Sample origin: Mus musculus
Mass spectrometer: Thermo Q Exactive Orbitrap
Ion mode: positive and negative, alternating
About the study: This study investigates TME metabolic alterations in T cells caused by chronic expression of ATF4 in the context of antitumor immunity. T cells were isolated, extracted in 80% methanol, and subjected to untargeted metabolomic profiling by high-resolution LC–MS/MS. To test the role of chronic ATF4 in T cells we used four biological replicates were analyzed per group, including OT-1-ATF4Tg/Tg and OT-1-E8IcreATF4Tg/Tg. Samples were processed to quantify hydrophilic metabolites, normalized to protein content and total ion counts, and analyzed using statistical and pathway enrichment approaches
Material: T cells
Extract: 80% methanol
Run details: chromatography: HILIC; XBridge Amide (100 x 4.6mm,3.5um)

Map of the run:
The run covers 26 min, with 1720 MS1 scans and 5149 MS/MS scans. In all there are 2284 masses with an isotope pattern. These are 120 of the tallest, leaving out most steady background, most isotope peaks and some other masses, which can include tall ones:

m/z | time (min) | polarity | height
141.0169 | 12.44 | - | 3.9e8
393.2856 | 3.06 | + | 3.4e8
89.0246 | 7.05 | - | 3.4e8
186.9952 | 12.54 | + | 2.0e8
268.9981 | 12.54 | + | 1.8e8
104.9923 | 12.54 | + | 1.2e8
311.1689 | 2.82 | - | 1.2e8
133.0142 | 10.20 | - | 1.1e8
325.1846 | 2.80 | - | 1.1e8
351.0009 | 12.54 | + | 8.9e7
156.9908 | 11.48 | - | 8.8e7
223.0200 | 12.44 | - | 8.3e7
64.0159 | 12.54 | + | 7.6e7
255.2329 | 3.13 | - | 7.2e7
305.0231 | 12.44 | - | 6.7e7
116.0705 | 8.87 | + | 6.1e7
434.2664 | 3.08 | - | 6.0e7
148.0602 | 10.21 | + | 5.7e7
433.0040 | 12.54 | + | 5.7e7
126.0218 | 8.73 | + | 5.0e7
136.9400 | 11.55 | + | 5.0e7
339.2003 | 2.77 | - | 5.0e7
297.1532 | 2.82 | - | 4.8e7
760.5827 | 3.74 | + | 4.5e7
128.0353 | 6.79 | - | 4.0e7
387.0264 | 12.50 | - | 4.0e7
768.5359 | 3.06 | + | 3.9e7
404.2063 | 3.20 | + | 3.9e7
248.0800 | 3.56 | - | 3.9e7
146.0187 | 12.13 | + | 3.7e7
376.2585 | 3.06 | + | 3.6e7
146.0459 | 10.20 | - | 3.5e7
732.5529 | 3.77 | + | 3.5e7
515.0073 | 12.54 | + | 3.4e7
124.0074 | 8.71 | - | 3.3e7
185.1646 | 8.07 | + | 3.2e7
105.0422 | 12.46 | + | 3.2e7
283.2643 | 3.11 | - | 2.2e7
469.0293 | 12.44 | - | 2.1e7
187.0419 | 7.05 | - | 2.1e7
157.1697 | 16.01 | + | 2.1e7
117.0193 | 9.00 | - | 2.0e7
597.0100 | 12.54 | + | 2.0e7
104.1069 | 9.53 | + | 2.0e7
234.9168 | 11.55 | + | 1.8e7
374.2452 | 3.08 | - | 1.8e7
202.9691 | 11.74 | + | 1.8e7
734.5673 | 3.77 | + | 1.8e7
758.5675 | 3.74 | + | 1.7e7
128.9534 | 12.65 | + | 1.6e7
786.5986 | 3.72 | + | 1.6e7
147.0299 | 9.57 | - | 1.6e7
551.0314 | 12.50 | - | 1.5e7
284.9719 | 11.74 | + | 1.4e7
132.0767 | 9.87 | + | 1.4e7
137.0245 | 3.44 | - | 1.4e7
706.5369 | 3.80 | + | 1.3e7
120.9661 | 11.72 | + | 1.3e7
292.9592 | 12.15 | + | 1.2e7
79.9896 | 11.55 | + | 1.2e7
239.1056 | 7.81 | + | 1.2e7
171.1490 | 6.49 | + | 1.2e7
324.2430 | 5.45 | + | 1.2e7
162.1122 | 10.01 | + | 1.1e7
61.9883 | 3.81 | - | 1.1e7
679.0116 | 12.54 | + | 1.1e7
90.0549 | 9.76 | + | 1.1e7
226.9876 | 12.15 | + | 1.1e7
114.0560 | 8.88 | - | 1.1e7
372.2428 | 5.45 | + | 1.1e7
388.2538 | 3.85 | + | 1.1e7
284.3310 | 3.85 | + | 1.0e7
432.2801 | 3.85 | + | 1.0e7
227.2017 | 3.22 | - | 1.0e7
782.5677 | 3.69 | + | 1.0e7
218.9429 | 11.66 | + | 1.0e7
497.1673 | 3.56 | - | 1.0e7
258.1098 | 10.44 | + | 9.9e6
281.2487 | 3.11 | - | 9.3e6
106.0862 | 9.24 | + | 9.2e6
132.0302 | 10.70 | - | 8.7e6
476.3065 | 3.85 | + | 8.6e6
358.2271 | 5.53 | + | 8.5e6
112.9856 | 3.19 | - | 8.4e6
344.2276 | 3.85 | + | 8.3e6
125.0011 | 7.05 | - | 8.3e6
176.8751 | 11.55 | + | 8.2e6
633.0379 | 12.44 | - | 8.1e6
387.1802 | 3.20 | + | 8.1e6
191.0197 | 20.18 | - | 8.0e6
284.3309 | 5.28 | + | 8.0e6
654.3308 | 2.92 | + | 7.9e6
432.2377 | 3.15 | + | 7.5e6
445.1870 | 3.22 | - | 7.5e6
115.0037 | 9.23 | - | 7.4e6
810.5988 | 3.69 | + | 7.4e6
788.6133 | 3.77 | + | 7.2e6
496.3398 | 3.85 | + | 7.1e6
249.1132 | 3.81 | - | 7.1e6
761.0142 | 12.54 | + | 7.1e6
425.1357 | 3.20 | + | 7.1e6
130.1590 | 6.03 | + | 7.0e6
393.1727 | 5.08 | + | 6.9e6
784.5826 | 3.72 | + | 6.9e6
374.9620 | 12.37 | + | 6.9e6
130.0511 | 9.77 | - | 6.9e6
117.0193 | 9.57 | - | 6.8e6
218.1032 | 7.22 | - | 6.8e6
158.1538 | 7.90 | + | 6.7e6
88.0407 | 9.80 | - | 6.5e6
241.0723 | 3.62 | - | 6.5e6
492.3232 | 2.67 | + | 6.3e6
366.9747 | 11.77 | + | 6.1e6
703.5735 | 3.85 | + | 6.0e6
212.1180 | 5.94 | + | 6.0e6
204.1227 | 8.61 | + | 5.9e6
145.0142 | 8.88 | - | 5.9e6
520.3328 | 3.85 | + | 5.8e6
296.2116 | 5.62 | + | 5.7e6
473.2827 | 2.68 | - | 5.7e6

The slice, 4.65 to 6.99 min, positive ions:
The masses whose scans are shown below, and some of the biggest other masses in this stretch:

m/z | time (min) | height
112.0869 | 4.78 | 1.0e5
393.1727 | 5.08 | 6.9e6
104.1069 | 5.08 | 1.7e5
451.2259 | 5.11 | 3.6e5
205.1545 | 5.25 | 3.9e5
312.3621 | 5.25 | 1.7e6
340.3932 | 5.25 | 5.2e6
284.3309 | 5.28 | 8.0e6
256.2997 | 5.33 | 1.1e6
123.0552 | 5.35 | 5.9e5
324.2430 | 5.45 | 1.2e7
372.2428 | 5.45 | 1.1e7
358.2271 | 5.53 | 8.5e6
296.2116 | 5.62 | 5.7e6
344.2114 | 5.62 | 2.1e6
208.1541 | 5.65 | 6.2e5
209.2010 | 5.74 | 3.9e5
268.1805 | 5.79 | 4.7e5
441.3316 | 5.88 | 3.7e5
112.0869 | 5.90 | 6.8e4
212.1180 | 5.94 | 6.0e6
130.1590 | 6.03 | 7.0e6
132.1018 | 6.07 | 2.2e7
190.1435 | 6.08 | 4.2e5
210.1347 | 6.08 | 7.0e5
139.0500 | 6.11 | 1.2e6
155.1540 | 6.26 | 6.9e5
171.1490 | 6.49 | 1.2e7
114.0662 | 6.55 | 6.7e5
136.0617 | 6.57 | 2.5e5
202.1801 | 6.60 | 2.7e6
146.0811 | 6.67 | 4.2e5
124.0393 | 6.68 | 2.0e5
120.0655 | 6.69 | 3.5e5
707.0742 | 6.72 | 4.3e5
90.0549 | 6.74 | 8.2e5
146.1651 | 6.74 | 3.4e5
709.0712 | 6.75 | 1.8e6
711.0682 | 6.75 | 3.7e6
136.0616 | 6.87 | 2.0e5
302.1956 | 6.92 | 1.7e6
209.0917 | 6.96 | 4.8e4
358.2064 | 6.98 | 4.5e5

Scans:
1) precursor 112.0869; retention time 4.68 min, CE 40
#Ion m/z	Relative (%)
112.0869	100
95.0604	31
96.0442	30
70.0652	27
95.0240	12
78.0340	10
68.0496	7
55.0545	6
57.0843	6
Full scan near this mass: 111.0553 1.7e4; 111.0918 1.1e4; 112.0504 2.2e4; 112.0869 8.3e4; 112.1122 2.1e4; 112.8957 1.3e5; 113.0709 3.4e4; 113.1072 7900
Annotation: Precursor loses NH3 to 95.0604. Likely formula C5H9N3 ([M+H]+, ion C5H10N3+).
Possible structures for C5H9N3 [M+H]+ (probability): 2,5-dihydropyrrole-1-carboximidamide, N=C(N)N1CC=CC1: 0.15 | 5-imino-3,4-dihydro-2H-pyridin-6-amine, N=C1CCCN=C1N: 0.06 | other: 0.79

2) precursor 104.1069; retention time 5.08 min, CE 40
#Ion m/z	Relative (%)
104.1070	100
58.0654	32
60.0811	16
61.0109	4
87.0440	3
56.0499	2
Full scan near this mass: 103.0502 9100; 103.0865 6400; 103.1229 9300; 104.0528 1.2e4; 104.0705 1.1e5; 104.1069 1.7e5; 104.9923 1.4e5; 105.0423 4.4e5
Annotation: Precursor loses C2H6O to 58.0654. [M]+ of C5H14NO; a weak lead is Choline, C[N+](C)(C)CCO or something close to it.
Possible structures for C5H14NO [M]+ (probability): Choline, C[N+](C)(C)CCO: 0.45 | other: 0.55

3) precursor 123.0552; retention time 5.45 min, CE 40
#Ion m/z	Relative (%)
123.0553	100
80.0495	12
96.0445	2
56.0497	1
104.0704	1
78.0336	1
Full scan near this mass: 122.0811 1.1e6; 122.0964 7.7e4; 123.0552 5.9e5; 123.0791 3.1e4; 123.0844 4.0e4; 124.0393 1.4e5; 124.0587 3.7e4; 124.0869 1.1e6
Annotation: Likely formula C6H6N2O ([M+H]+, ion C6H7N2O+).
Possible structures for C6H6N2O [M+H]+ (probability): Nicotinamide, NC(=O)c1cccnc1: 0.48 | Isonicotinamide, NC(=O)c1ccncc1: 0.20 | other: 0.32

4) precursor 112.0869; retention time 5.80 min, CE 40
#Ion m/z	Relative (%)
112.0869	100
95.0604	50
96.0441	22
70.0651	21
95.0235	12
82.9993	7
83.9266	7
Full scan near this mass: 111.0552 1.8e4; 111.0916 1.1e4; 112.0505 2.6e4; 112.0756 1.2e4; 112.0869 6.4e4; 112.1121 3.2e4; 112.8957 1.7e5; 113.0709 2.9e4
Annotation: Precursor loses NH3 to 95.0604. Best ion formula, uncertain: C5H10N3+. The call may need more than this one scan. The spectrum may be mixed.
Possible structures for C5H9N3 [M+H]+ (probability): 2,5-dihydropyrrole-1-carboximidamide, N=C(N)N1CC=CC1: 0.10 | 6-methyl-4,5-dihydropyrimidin-2-amine, CC1=NC(N)=NCC1: 0.08 | Histamine, NCCc1c[nH]cn1: 0.07 | 5-imino-3,4-dihydro-2H-pyridin-6-amine, N=C1CCCN=C1N: 0.03 | other: 0.72

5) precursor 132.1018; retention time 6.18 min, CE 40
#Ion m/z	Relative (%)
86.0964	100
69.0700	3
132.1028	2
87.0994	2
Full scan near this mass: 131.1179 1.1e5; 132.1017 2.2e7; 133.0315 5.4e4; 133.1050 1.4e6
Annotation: Likely formula C6H13NO2 ([M+H]+, ion C6H14NO2+).
Possible structures for C6H13NO2 [M+H]+ (probability): Leucine, CC(C)CC(N)C(=O)O: 0.28 | Isoleucine, CCC(C)C(N)C(=O)O: 0.08 | other: 0.64

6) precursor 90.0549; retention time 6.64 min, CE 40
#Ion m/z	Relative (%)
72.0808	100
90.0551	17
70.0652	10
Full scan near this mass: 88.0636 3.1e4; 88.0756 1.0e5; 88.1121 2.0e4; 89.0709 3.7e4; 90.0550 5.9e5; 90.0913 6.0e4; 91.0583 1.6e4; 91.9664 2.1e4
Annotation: The ion is C3H8NO2+. Much of the strong signal is not assigned to this ion.

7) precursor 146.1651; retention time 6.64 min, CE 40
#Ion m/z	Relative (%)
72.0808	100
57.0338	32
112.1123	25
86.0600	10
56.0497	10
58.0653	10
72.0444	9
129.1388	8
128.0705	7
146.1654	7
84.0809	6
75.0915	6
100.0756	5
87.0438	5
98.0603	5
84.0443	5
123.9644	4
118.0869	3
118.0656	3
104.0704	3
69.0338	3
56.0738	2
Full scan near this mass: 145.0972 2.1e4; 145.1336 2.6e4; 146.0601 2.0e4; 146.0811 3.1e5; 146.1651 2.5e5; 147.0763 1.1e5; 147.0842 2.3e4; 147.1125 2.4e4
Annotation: Likely formula C7H19N3 ([M+H]+, ion C7H20N3+). This scan alone may not settle the call. The spectrum may be mixed.

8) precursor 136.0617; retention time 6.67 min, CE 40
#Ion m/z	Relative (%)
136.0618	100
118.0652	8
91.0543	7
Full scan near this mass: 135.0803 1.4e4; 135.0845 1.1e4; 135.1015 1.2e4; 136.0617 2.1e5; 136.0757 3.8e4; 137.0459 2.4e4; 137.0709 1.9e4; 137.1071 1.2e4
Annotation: The ion is C5H6N5+. This scan alone may not settle the call.

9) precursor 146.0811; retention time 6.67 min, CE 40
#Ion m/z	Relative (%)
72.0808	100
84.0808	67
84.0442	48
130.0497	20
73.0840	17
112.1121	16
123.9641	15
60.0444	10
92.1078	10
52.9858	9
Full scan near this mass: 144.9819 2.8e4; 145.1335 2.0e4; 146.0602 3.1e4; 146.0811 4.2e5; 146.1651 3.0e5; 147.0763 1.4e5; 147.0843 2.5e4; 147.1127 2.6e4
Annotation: Precursor loses C2H2O3 to 72.0808. Likely formula C6H11NO3 ([M+H]+, ion C6H12NO3+).

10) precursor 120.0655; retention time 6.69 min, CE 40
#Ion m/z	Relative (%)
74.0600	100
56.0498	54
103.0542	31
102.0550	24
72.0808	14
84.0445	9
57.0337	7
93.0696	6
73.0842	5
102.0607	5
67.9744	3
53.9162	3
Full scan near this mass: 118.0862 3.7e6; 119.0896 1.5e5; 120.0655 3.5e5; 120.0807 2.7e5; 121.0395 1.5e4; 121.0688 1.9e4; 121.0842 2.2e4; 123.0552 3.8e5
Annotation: Likely formula C4H9NO3 ([M+H]+, ion C4H10NO3+).
Possible structures for C4H9NO3 [M+H]+ (probability): threonine, CC(O)C(N)C(=O)O: 0.16 | other: 0.84

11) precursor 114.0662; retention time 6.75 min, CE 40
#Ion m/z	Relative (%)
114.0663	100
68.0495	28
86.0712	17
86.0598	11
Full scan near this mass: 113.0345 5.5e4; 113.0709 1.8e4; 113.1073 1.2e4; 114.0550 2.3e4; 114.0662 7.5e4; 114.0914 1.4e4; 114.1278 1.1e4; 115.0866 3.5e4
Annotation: Precursor loses CO to 86.0712. The ion is C4H8N3O+.

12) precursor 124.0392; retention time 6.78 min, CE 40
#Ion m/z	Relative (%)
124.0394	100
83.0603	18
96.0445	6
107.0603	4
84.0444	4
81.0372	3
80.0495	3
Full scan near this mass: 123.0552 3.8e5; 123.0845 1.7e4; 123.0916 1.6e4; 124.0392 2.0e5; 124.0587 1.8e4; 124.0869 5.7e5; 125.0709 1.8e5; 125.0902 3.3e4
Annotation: Precursor loses CO to 96.0445. The ion is C6H6NO2+. The spectrum may be mixed.

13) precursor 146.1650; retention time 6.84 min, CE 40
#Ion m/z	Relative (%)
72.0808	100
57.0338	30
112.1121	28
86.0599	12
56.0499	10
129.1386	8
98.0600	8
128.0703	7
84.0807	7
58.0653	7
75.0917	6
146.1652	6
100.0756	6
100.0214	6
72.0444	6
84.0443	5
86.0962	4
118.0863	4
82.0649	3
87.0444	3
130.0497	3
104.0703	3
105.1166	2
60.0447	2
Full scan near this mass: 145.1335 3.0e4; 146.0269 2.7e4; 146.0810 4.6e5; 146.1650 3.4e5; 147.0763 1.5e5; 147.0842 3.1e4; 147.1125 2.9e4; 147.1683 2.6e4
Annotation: Likely formula C7H19N3 ([M+H]+, ion C7H20N3+). This scan alone may not settle the call. The spectrum may be mixed.
Possible structures for C7H19N3 [M+H]+ (probability): spermidine, NCCCCNCCCN: 0.35 | other: 0.65

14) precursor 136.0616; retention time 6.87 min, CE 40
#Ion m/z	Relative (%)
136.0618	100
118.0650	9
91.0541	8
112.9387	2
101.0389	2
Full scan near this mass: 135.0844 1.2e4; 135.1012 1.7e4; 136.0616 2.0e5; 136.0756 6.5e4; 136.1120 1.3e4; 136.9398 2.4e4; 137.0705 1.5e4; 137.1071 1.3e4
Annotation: Best ion formula, uncertain: C5H6N5+.

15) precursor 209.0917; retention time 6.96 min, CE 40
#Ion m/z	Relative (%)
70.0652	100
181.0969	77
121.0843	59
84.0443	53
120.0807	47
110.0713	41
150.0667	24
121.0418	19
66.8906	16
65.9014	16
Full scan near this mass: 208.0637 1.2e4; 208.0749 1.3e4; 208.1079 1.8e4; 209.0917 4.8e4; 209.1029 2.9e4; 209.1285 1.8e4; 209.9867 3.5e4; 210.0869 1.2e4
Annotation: Precursor loses CO to 181.0969. Best ion formula, uncertain: C10H13N2O3+. The spectrum may be mixed.
Possible structures for C10H14N2O4 [M+H-H2O]+ (probability): PyroGlu-Pro, O=C1CCC(C(=O)N2CCCC2C(=O)O)N1: 0.20 | other: 0.80

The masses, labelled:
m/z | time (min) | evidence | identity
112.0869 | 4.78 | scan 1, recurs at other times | probably C5H9N3 [M+H]+ (perhaps background, or a peak's tail)
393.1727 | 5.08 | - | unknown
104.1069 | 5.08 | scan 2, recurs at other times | tentatively Choline or an isomer, C5H14NO [M]+ (perhaps background, or a peak's tail)
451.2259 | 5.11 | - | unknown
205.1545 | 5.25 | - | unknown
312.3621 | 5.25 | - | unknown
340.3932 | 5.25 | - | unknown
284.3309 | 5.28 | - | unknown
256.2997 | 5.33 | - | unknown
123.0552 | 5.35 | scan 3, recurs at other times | probably C6H6N2O [M+H]+ (perhaps background, or a peak's tail)
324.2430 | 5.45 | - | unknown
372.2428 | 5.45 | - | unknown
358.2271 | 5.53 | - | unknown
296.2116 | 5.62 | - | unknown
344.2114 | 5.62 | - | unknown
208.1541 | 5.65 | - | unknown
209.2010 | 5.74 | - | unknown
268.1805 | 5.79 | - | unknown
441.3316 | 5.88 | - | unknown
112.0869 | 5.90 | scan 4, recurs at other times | tentatively C5H10N3+ (the spectrum may be mixed) (perhaps background, or a peak's tail)
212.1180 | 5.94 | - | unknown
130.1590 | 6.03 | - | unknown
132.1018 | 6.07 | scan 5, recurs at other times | probably C6H13NO2 [M+H]+ (perhaps background, or a peak's tail)
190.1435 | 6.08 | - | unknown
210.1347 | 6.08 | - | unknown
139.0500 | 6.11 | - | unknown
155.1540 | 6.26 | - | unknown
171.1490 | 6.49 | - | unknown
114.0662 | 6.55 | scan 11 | probably C4H8N3O+
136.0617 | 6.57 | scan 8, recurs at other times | probably C5H6N5+ (perhaps background, or a peak's tail)
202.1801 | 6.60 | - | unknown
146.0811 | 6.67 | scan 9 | probably C6H11NO3 [M+H]+
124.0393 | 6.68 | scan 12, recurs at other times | probably C6H6NO2+ (the spectrum may be mixed) (perhaps background, or a peak's tail)
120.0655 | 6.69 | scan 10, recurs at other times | probably C4H9NO3 [M+H]+ (perhaps background, or a peak's tail)
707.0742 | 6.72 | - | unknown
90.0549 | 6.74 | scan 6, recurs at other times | probably C3H8NO2+ (the spectrum may be mixed) (perhaps background, or a peak's tail)
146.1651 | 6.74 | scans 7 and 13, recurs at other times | probably C7H19N3 [M+H]+ (the spectrum may be mixed) (perhaps background, or a peak's tail)
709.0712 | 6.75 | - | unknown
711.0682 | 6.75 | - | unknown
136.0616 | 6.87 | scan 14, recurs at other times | tentatively C5H6N5+ (perhaps background, or a peak's tail)
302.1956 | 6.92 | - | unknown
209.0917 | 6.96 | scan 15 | tentatively C10H13N2O3+ (the spectrum may be mixed)
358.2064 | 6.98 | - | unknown